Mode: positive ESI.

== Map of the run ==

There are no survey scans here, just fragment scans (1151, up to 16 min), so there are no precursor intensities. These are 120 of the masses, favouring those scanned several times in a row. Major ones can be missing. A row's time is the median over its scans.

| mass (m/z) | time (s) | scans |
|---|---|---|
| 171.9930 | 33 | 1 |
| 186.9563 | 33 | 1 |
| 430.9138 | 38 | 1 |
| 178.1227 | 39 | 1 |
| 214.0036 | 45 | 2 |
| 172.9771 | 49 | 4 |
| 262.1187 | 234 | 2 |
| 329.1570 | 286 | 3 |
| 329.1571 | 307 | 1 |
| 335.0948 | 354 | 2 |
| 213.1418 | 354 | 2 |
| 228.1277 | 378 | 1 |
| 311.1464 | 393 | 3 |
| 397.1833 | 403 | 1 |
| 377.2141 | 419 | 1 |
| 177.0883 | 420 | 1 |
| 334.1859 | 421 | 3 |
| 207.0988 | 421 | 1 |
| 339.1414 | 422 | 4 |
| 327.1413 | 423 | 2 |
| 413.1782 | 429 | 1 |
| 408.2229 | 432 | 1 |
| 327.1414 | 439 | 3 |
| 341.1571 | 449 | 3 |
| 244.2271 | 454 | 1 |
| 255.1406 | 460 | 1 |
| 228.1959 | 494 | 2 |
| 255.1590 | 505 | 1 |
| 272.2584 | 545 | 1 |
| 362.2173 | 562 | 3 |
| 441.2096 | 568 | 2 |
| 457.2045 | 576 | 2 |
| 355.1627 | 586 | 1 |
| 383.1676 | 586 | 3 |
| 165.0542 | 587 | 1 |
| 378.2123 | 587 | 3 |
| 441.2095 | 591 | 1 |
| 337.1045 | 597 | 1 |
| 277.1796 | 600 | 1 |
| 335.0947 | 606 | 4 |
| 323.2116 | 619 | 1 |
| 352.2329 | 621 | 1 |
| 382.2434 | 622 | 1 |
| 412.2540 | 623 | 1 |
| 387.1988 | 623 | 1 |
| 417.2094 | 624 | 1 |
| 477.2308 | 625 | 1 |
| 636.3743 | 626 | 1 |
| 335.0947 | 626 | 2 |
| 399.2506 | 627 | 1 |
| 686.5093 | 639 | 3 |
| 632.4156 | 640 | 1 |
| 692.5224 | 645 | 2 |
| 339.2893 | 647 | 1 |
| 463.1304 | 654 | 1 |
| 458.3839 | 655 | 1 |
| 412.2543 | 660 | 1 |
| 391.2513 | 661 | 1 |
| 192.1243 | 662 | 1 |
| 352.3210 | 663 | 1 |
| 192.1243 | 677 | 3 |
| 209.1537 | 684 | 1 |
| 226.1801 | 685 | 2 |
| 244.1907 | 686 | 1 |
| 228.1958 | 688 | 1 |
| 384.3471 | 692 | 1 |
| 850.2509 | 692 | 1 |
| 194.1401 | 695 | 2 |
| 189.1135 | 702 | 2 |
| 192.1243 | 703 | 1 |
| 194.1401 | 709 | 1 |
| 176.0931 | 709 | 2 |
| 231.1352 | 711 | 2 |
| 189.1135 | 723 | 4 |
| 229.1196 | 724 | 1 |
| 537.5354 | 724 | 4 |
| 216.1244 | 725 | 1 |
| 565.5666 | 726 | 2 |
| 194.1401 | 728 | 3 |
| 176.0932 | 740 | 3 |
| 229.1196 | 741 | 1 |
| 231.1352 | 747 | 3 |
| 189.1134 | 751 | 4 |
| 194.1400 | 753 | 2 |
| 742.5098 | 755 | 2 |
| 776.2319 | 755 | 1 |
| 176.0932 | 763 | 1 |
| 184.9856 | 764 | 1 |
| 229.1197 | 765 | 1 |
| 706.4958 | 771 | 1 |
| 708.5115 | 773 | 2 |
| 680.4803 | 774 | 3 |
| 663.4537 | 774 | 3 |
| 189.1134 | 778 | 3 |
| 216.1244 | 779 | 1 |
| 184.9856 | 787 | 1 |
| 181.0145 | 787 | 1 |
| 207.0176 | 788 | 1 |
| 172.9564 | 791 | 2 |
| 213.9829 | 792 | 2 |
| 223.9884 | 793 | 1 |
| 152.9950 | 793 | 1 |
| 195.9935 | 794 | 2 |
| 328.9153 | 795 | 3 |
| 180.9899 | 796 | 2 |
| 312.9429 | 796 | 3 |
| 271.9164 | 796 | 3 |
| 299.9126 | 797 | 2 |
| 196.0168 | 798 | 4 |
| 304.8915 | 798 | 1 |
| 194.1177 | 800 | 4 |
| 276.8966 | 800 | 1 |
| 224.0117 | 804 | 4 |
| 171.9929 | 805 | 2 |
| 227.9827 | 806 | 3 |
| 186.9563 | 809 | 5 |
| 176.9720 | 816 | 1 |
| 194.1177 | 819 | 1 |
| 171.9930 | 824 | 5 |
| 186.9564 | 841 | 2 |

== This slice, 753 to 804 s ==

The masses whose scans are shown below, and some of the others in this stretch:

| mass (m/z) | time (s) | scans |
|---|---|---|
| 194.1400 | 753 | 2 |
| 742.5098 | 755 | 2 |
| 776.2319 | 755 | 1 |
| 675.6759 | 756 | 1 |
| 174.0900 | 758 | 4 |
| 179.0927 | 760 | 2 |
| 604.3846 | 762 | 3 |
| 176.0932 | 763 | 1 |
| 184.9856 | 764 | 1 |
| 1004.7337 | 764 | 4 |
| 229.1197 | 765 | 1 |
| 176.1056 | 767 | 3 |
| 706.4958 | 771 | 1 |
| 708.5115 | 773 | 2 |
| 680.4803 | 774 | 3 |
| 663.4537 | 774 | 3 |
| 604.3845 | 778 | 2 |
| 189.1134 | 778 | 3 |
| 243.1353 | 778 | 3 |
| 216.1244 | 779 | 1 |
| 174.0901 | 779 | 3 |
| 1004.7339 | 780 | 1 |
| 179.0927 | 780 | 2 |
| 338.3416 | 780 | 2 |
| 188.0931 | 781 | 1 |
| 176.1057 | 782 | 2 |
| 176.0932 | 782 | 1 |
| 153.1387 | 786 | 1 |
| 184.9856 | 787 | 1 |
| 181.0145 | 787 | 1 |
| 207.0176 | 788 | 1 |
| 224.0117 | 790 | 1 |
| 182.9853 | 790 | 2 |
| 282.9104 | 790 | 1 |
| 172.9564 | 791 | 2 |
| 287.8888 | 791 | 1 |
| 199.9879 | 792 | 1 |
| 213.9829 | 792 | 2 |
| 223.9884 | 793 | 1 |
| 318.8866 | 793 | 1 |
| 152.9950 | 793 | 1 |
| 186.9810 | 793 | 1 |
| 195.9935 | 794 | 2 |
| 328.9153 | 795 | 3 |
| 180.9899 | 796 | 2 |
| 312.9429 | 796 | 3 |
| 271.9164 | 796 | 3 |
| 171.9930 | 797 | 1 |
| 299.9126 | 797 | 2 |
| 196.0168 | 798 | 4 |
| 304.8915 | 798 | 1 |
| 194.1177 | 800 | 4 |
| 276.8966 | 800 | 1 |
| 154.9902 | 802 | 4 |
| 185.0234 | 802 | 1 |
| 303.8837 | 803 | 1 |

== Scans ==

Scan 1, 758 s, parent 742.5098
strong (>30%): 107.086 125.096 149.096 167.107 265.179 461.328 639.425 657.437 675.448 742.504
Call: Fragments with one fitting formula: 125.096 C8H13O+, 107.086 C8H11+.

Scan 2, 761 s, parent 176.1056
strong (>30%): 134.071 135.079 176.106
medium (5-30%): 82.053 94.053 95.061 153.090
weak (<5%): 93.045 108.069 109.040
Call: Fragments with one fitting formula: 134.071 C7H8N3+.

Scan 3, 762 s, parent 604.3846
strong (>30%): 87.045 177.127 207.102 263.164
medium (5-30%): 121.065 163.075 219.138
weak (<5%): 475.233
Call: Likely Cc1cc(CCC(=O)OCCOCCOCCOC(=O)CCc2cc(C)c(O)c(C(C)(C)C)c2)cc(C(C)(C)C)c1O (C34H50O8, [M+NH4]+).
Annotated peaks:
  475.233 C26H35O8+
  263.164 C16H23O3+
  219.138 C14H19O2+
  207.102 C12H15O3+
  177.127 C12H17O+
  163.075 C10H11O2+
  121.065 C8H9O+
  87.045 C4H7O2+
Structure candidates for C34H50O8 [M+NH4]+, most likely first:
  Cc1cc(CCC(=O)OCCOCCOCCOC(=O)CCc2cc(C)c(O)c(C(C)(C)C)c2)cc(C(C)(C)C)c1O: 0.85
  something else: 0.15

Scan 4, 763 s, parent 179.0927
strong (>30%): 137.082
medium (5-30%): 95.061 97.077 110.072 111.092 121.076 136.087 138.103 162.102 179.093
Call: Ion C8H11N4O+, likely [M+H]+ of C8H10N4O; structure open.
Annotated peaks:
  179.093 C8H11N4O+ (precursor)
  137.082 C6H9N4+ loss of C2H2O
  136.087 C7H10N3+ loss of HNCO
  121.076 C7H9N2+ loss of CH2N2O
  111.092 C6H11N2+ loss of C2N2O
  110.072 C5H8N3+ loss of C3H3NO
  97.077 C5H9N2+ loss of C3H2N2O
  95.061 C5H7N2+ loss of C3H4N2O

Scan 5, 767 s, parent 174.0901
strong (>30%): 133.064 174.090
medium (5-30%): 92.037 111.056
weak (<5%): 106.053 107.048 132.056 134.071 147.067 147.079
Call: Losses from the precursor: HCN to 147.079. Fragments with one fitting formula: 147.067 C7H7N4+, 134.071 C7H8N3+, 132.056 C7H6N3+.

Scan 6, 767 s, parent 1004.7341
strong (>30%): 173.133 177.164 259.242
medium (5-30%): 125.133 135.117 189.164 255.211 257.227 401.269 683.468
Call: Tentative composition C65H98NO7+.
Annotated peaks:
  683.468 C45H63O5+
  401.269 C25H37O4+
  259.242 C19H31+
  257.227 C19H29+
  255.211 C19H27+
  189.164 C14H21+
  177.164 C13H21+
  173.133 C13H17+
  135.117 C10H15+
  125.133 C9H17+

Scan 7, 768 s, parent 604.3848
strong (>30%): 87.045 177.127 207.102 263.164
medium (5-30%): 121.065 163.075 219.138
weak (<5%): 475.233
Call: Likely Cc1cc(CCC(=O)OCCOCCOCCOC(=O)CCc2cc(C)c(O)c(C(C)(C)C)c2)cc(C(C)(C)C)c1O (C34H50O8, [M+NH4]+). Likely class: Benzene and substituted derivatives.
Annotated peaks:
  263.164 C16H23O3+
  219.138 C14H19O2+
  207.102 C12H15O3+
  177.127 C12H17O+
  163.075 C10H11O2+
  121.065 C8H9O+
  87.045 C4H7O2+
Structure candidates for C34H50O8 [M+NH4]+, most likely first:
  Cc1cc(CCC(=O)OCCOCCOCCOC(=O)CCc2cc(C)c(O)c(C(C)(C)C)c2)cc(C(C)(C)C)c1O: 0.85
  something else: 0.15

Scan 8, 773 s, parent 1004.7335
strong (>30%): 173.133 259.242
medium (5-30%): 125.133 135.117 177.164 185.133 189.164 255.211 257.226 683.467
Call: Tentative composition C65H98NO7+.
Annotated peaks:
  259.242 C19H31+
  257.226 C19H29+
  255.211 C19H27+
  189.164 C14H21+
  185.133 C14H17+
  177.164 C13H21+
  173.133 C13H17+
  135.117 C10H15+
  125.133 C9H17+

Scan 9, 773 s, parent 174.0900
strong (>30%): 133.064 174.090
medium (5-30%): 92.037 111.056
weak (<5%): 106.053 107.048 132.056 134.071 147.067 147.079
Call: Losses from the precursor: HCN to 147.079. Fragments with one fitting formula: 147.067 C7H7N4+, 134.071 C7H8N3+, 132.056 C7H6N3+.

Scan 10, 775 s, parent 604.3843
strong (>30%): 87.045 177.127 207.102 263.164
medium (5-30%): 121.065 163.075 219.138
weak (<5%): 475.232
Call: Likely Cc1cc(CCC(=O)OCCOCCOCCOC(=O)CCc2cc(C)c(O)c(C(C)(C)C)c2)cc(C(C)(C)C)c1O (C34H50O8, [M+NH4]+). Likely class: Benzene and substituted derivatives.
Annotated peaks:
  263.164 C16H23O3+
  219.138 C14H19O2+
  207.102 C12H15O3+
  177.127 C12H17O+
  163.075 C10H11O2+
  121.065 C8H9O+
  87.045 C4H7O2+
Structure candidates for C34H50O8 [M+NH4]+, most likely first:
  Cc1cc(CCC(=O)OCCOCCOCCOC(=O)CCc2cc(C)c(O)c(C(C)(C)C)c2)cc(C(C)(C)C)c1O: 0.85
  something else: 0.15

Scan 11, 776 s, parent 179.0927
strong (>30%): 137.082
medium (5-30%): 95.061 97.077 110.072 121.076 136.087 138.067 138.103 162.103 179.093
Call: Ion C8H11N4O+, likely [M+H]+ of C8H10N4O; structure open.
Annotated peaks:
  179.093 C8H11N4O+ (precursor)
  138.067 C6H8N3O+ loss of C2H3N
  137.082 C6H9N4+ loss of C2H2O
  136.087 C7H10N3+ loss of HNCO
  121.076 C7H9N2+ loss of CH2N2O
  110.072 C5H8N3+ loss of C3H3NO
  97.077 C5H9N2+ loss of C3H2N2O
  95.061 C5H7N2+ loss of C3H4N2O

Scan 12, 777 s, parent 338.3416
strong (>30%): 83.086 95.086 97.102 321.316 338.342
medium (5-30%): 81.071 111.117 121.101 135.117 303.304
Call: Ion C22H44NO+, likely [M+H]+ of C22H43NO; structure open. Likely class: Fatty Acyls.
Annotated peaks:
  338.342 C22H44NO+ (precursor)
  321.316 C22H41O+ loss of NH3
  135.117 C10H15+
  121.101 C9H13+
  111.117 C8H15+
  97.102 C7H13+
  95.086 C7H11+
  83.086 C6H11+
  81.071 C6H9+

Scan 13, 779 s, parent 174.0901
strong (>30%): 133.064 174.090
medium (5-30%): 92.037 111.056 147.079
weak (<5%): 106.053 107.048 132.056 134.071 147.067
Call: Losses from the precursor: HCN to 147.079. Fragments with one fitting formula: 147.067 C7H7N4+, 134.071 C7H8N3+, 132.056 C7H6N3+.

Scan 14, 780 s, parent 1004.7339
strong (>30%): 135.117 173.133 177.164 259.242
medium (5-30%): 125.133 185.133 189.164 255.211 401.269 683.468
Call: Tentative composition C65H98NO7+.
Annotated peaks:
  683.468 C45H63O5+
  401.269 C25H37O4+
  259.242 C19H31+
  255.211 C19H27+
  189.164 C14H21+
  185.133 C14H17+
  177.164 C13H21+
  173.133 C13H17+
  135.117 C10H15+
  125.133 C9H17+

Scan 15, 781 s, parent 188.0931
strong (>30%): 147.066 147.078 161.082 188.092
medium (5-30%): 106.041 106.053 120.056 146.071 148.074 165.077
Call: Composition C9H10N5+; not identified further.
Annotated peaks:
  188.092 C9H10N5+ (precursor)
  161.082 C8H9N4+ loss of HCN
  148.074 C7H8N4+•
  146.071 C8H8N3+ loss of CH2N2
  120.056 C6H6N3+ loss of C3H4N2
  106.053 C6H6N2+•
  106.041 C5H4N3+ loss of C4H6N2

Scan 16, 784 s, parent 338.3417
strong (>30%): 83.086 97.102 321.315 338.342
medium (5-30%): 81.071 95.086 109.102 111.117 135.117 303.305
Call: Ion C22H44NO+, likely [M+H]+ of C22H43NO; structure open. Likely class: Fatty Acyls.
Annotated peaks:
  338.342 C22H44NO+ (precursor)
  303.305 C22H39+ loss of H2O + NH3
  135.117 C10H15+
  111.117 C8H15+
  109.102 C8H13+
  97.102 C7H13+
  95.086 C7H11+
  83.086 C6H11+
  81.071 C6H9+

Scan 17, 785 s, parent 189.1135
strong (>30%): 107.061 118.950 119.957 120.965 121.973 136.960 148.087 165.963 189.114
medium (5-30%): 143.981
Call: Composition C10H13N4+; not identified further. This scan alone may not settle the call. Much of the strong signal is not assigned to this ion.

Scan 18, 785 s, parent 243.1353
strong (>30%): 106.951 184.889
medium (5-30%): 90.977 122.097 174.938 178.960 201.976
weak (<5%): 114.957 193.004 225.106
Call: Composition C12H15N6+; not identified further. This ion alone may not settle the call. Much of the strong signal is not assigned to this ion.

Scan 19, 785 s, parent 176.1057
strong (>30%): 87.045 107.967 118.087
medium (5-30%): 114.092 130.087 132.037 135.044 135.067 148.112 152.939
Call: Fragments with one fitting formula: 148.112 C10H14N+, 135.067 C6H7N4+, 114.092 C6H12NO+.

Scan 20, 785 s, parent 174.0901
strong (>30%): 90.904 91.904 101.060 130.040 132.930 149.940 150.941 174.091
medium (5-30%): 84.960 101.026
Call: Fragments with one fitting formula: 101.060 C5H9O2+.

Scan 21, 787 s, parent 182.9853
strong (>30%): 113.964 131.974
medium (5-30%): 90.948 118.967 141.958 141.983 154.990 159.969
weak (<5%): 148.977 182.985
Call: Reads as inorganic or metal-containing ion.

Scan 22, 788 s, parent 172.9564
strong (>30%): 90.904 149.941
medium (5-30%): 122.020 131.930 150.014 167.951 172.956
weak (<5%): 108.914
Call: Reads as inorganic or metal-containing ion.

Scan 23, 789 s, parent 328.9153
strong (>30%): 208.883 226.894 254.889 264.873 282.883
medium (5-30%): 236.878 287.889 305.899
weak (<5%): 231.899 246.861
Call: Reads as inorganic or metal-containing ion.

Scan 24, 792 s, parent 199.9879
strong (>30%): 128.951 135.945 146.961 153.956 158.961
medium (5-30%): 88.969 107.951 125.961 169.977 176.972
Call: Reads as inorganic or metal-containing ion.

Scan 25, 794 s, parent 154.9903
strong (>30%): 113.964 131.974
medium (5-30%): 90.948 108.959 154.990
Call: Reads as inorganic or metal-containing ion.

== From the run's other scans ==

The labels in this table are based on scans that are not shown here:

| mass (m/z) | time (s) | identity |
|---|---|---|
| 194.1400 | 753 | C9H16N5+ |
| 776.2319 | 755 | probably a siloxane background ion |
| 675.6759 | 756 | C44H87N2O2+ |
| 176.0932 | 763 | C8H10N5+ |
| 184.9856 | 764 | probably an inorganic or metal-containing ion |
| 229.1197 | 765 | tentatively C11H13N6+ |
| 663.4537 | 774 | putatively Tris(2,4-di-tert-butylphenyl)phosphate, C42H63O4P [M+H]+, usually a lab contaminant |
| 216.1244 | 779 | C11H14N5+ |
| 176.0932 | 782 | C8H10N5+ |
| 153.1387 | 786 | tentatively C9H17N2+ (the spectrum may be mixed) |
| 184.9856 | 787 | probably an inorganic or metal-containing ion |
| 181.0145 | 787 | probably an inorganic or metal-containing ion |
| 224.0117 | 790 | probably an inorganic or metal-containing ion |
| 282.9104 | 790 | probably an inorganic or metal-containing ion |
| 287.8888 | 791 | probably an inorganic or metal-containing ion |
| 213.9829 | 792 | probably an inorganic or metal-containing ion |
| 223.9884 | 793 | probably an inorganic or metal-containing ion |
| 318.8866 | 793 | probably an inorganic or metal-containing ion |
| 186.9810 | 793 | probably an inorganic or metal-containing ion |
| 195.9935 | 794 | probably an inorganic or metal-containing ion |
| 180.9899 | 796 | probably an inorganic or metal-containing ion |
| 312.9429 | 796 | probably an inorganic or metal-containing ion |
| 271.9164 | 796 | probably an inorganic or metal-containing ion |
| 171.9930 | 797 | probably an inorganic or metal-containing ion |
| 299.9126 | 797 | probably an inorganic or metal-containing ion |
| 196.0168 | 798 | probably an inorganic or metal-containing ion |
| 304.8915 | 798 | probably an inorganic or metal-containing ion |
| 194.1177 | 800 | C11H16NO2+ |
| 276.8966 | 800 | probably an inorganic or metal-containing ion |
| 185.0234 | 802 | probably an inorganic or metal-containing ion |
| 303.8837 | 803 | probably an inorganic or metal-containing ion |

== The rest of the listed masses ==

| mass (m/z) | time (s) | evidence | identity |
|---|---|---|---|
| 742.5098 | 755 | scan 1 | not assigned |
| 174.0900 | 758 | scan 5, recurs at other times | not assigned (perhaps background, or a peak's tail) |
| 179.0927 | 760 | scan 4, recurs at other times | probably C8H10N4O [M+H]+ (perhaps background, or a peak's tail) |
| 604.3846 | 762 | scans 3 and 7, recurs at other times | likely Cc1cc(CCC(=O)OCCOCCOCCOC(=O)CCc2cc(C)c(O)c(C(C)(C)C)c2)cc(C(C)(C)C)c1O, C34H50O8 [M+NH4]+, usually a lab contaminant (perhaps background, or a peak's tail) |
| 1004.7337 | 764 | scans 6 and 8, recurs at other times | tentatively C65H98NO7+ (perhaps background, or a peak's tail) |
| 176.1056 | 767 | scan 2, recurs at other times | not assigned (perhaps background, or a peak's tail) |
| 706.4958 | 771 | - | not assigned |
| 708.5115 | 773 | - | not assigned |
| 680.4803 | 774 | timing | probably [M+NH4]+ of the molecule that gives 663.4537 (putatively Tris(2,4-di-tert-butylphenyl)phosphate), usually a lab contaminant |
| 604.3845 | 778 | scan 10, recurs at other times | likely Cc1cc(CCC(=O)OCCOCCOCCOC(=O)CCc2cc(C)c(O)c(C(C)(C)C)c2)cc(C(C)(C)C)c1O, C34H50O8 [M+NH4]+, usually a lab contaminant (perhaps background, or a peak's tail) |
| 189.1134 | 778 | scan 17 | probably C10H13N4+ (the spectrum may be mixed) |
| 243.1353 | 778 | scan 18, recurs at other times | probably C12H15N6+ (the spectrum may be mixed) (perhaps background, or a peak's tail) |
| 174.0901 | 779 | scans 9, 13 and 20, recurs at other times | not assigned (perhaps background, or a peak's tail) |
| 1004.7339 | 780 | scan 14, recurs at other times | tentatively C65H98NO7+ (perhaps background, or a peak's tail) |
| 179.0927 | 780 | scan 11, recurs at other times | probably C8H10N4O [M+H]+ (perhaps background, or a peak's tail) |
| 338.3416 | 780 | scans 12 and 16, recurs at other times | probably C22H43NO [M+H]+ (perhaps background, or a peak's tail) |
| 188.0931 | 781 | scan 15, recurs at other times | C9H10N5+ (perhaps background, or a peak's tail) |
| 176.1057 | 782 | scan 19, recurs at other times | not assigned (perhaps background, or a peak's tail) |
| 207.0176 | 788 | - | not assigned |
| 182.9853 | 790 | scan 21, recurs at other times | probably an inorganic or metal-containing ion (perhaps background, or a peak's tail) |
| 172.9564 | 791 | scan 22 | probably an inorganic or metal-containing ion |
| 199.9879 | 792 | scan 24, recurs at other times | probably an inorganic or metal-containing ion (perhaps background, or a peak's tail) |
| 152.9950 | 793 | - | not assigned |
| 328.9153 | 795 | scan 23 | probably an inorganic or metal-containing ion |
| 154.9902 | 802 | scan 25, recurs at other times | probably an inorganic or metal-containing ion (perhaps background, or a peak's tail) |

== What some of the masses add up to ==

- At 774 s, 2 masses probably come from one molecule, putatively Tris(2,4-di-tert-butylphenyl)phosphate (C42H63O4P), usually a lab contaminant: 663.4537 [M+H]+ and 680.4803 [M+NH4]+.